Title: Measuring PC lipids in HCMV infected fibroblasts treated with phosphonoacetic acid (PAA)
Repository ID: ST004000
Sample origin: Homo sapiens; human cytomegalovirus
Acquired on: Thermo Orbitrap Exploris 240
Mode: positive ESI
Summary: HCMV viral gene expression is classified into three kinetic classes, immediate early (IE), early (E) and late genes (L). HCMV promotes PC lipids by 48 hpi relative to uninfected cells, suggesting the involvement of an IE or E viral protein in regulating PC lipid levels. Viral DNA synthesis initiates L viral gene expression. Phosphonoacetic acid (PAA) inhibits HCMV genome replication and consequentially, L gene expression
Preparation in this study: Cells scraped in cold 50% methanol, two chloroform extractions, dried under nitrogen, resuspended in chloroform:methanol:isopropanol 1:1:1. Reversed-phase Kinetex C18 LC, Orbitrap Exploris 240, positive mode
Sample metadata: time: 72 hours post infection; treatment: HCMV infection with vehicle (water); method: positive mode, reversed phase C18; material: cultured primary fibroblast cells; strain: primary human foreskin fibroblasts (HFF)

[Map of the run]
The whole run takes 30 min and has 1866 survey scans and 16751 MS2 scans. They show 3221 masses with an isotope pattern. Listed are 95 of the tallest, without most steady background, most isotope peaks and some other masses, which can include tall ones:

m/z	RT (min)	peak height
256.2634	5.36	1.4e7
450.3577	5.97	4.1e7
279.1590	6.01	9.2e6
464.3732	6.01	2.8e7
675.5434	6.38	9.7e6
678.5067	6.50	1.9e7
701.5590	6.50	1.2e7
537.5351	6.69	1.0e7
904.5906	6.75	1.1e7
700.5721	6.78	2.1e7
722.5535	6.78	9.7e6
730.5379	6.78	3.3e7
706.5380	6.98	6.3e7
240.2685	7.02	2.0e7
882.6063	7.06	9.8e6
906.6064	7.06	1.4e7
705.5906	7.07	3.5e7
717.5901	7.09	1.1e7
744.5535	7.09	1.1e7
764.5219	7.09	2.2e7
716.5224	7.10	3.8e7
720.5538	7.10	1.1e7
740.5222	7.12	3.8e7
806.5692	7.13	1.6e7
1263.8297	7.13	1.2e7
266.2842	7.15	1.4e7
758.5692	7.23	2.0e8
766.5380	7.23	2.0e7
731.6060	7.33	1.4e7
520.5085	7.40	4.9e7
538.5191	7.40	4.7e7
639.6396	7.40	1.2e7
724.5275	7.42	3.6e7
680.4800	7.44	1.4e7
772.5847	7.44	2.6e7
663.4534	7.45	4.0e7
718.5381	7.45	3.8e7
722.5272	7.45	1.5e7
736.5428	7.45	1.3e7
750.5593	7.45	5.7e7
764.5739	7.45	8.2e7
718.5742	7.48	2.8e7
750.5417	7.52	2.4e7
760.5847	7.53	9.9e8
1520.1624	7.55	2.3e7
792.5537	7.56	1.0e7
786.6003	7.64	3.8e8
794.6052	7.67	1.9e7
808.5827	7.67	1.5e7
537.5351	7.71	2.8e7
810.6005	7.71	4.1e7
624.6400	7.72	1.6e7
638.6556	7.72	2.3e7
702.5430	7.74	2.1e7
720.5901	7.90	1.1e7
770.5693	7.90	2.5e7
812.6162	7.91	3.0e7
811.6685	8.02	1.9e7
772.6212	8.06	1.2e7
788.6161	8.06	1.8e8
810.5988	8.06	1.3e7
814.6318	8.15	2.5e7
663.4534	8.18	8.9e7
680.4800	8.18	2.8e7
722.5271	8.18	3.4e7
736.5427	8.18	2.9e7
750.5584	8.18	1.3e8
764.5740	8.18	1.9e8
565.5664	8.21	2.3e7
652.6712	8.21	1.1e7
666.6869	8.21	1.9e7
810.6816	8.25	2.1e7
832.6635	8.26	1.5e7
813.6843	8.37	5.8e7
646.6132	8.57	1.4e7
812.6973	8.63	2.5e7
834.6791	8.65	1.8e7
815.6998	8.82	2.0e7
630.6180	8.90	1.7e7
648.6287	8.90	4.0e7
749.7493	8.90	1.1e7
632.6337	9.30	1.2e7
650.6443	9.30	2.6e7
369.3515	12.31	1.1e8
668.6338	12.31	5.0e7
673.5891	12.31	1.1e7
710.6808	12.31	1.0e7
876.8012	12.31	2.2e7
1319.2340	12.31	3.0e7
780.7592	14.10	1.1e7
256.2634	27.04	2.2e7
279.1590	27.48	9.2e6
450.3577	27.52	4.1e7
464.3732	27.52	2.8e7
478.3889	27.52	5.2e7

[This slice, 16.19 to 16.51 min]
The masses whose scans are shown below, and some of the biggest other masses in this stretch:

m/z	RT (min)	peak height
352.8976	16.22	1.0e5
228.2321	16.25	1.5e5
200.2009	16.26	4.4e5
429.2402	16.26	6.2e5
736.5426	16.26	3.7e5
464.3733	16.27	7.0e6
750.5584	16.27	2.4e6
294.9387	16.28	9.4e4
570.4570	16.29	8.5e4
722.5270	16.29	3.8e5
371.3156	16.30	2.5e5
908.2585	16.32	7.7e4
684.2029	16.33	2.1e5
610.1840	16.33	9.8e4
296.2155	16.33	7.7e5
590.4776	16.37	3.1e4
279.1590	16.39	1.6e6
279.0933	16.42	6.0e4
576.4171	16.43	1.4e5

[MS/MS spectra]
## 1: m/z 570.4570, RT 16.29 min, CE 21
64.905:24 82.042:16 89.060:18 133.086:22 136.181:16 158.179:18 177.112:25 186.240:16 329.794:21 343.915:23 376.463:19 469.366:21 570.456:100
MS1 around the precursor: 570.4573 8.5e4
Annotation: Tentative composition C29H64NO9+. This spectrum alone may not be enough to confirm it.

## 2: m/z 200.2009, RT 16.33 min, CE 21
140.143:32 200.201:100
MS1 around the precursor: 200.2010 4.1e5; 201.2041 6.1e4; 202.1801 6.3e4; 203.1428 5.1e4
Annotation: Likely formula C12H25NO ([M+H]+, ion C12H26NO+).
Assigned peaks:
m/z 140.143 C9H18N+ (loss of C3H8O)
m/z 200.201 precursor

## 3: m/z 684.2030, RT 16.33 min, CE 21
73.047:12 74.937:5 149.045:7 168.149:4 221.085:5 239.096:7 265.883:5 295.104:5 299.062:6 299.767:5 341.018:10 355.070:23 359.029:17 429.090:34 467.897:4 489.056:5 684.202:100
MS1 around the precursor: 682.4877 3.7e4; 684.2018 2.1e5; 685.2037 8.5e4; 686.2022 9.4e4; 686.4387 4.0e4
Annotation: Likely siloxane background ion.

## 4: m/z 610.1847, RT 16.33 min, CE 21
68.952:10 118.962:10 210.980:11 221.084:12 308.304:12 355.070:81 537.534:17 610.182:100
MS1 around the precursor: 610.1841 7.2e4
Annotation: Likely siloxane background ion. A better scan would help confirm this.

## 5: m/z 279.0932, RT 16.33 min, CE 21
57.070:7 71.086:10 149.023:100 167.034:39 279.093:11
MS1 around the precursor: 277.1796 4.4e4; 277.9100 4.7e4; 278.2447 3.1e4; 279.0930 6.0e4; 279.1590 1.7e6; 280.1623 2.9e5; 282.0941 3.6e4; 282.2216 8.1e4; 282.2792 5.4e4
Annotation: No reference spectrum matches. Formula: undetermined. The spectrum may be mixed.

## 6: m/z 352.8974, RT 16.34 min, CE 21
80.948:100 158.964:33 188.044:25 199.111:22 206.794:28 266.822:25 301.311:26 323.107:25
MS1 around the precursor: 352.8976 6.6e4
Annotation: Likely inorganic or metal-containing ion. A better scan would help confirm this.

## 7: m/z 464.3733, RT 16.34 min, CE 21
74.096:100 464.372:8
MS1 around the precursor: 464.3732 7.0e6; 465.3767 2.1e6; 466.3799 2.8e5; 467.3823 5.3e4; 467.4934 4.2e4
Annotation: Tentative composition C28H50NO4+.
Assigned peaks:
m/z 74.096 C4H12N+
m/z 464.372 precursor

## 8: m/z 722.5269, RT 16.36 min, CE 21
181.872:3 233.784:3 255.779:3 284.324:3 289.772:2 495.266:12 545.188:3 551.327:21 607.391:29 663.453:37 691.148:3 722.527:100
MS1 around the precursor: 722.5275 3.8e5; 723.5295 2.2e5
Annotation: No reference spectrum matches. Formula candidates: C45H73NO4P+, score 0.30. Precursor loses C3H9N to 663.453.

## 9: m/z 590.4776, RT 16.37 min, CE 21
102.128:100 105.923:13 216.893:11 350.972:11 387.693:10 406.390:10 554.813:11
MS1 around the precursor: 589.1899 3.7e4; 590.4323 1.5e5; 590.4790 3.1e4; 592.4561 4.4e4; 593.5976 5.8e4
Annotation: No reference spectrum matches. Formula candidates: C36H64NO5+, score 0.11. The spectrum may be mixed.

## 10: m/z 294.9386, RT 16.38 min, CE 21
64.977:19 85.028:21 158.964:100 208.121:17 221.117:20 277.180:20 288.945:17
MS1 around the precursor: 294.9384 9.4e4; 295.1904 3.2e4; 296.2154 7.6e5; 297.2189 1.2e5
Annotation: Likely salt cluster ion. A better scan would help confirm this.

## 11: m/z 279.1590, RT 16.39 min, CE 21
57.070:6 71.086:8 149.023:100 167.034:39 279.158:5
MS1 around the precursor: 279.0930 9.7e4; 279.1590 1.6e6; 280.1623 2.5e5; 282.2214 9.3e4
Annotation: [M+H]+ of C16H22O4; best candidate, uncertain: MEHP, CCCCC(CC)COC(=O)c1ccccc1C(=O)O.
Assigned peaks:
m/z 57.070 C4H9+
m/z 71.086 C5H11+
m/z 149.023 C8H5O3+
m/z 167.034 C8H7O4+
m/z 279.158 precursor
Candidates for C16H22O4 [M+H]+, with the chance of each:
MEHP, CCCCC(CC)COC(=O)c1ccccc1C(=O)O 0.67
Octyl hydrogen phthalate, CCCCCCCCOC(=O)c1ccccc1C(=O)O 0.04
other 0.29

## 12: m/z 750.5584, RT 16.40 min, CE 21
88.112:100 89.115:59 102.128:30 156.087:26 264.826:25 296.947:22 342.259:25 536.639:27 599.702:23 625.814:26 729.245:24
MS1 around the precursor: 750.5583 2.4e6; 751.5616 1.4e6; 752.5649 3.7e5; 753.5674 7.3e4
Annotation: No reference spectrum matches. Formula: undetermined.

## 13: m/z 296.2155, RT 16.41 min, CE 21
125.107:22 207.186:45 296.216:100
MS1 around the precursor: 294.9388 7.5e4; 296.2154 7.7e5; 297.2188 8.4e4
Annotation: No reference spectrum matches. Formula candidates: C16H30N3S+, score 0.81. If right, neutral C16H29N3S, [M+H]+. Assuming C16H30N3S+: fragment formulas: 207.186 C13H23N2+, 125.107 C7H13N2+.

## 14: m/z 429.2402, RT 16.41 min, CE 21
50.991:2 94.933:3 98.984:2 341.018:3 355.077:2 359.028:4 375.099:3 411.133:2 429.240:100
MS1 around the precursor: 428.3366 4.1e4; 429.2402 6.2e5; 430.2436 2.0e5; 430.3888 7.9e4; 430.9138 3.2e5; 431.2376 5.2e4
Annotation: Likely siloxane background ion. A better scan would help confirm this.

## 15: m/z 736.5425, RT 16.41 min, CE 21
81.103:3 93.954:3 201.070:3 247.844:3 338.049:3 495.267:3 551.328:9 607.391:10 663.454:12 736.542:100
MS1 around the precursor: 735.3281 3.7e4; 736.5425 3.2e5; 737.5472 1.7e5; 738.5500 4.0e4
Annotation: Tentative composition C51H71NNaO+. A better scan would help confirm this.
Assigned peaks:
m/z 201.070 C16H9+
m/z 495.267 C35H36NaO+
m/z 551.328 C39H44NaO+
m/z 607.391 C43H52NaO+
m/z 663.454 C47H60NaO+ (loss of C4H11N)
m/z 736.542 precursor

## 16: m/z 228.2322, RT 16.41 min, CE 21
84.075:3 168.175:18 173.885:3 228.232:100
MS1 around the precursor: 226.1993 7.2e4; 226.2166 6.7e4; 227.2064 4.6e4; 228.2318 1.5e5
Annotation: Likely formula C14H29NO ([M+H]+, ion C14H30NO+).
Assigned peaks:
m/z 168.175 C11H22N+ (loss of C3H8O)
m/z 228.232 precursor

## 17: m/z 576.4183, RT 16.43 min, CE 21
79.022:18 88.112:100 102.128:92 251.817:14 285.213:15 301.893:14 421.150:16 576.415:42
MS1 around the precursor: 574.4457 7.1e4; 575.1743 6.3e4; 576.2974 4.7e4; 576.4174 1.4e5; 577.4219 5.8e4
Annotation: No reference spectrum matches. Formula: undetermined.

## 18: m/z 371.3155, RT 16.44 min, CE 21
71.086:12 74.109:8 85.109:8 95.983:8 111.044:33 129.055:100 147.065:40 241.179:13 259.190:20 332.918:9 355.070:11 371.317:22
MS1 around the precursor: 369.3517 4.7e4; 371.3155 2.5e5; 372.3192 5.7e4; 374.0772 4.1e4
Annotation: Likely formula C22H42O4 ([M+H]+, ion C22H43O4+).
Assigned peaks:
m/z 71.086 C5H11+
m/z 111.044 C6H7O2+
m/z 129.055 C6H9O3+
m/z 147.065 C6H11O4+
m/z 241.179 C14H25O3+
m/z 259.190 C14H27O4+
m/z 371.317 precursor

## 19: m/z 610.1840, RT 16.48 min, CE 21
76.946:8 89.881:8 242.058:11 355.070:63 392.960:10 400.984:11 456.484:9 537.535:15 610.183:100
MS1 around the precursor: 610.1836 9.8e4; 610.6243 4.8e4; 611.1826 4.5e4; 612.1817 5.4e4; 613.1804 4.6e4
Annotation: Likely siloxane background ion. A better scan would help confirm this.

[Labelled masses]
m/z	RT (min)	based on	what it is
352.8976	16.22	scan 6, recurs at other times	probably an inorganic or metal-containing ion (perhaps background, or a peak's tail)
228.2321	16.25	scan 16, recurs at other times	probably C14H29NO [M+H]+ (perhaps background, or a peak's tail)
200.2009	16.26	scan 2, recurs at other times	probably C12H25NO [M+H]+ (perhaps background, or a peak's tail)
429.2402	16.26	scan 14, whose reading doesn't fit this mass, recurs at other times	unknown (perhaps background, or a peak's tail)
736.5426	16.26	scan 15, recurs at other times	tentatively C51H71NNaO+ (perhaps background, or a peak's tail)
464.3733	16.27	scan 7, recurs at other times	tentatively C28H50NO4+ (perhaps background, or a peak's tail)
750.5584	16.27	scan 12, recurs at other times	unknown (perhaps background, or a peak's tail)
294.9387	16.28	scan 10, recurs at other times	probably a salt cluster ion (perhaps background, or a peak's tail)
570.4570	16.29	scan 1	tentatively C29H64NO9+
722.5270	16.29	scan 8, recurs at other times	unknown (perhaps background, or a peak's tail)
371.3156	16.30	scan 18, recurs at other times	probably C22H42O4 [M+H]+ (perhaps background, or a peak's tail)
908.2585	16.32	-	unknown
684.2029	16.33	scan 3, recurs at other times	probably a siloxane background ion (perhaps background, or a peak's tail)
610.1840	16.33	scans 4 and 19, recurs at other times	probably a siloxane background ion (perhaps background, or a peak's tail)
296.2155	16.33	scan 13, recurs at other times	unknown (perhaps background, or a peak's tail)
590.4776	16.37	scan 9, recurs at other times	unknown (perhaps background, or a peak's tail)
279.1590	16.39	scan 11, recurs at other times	tentatively MEHP, C16H22O4 [M+H]+, usually a lab contaminant (perhaps background, or a peak's tail)
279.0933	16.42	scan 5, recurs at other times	unknown (perhaps background, or a peak's tail)
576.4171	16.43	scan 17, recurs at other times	unknown (perhaps background, or a peak's tail)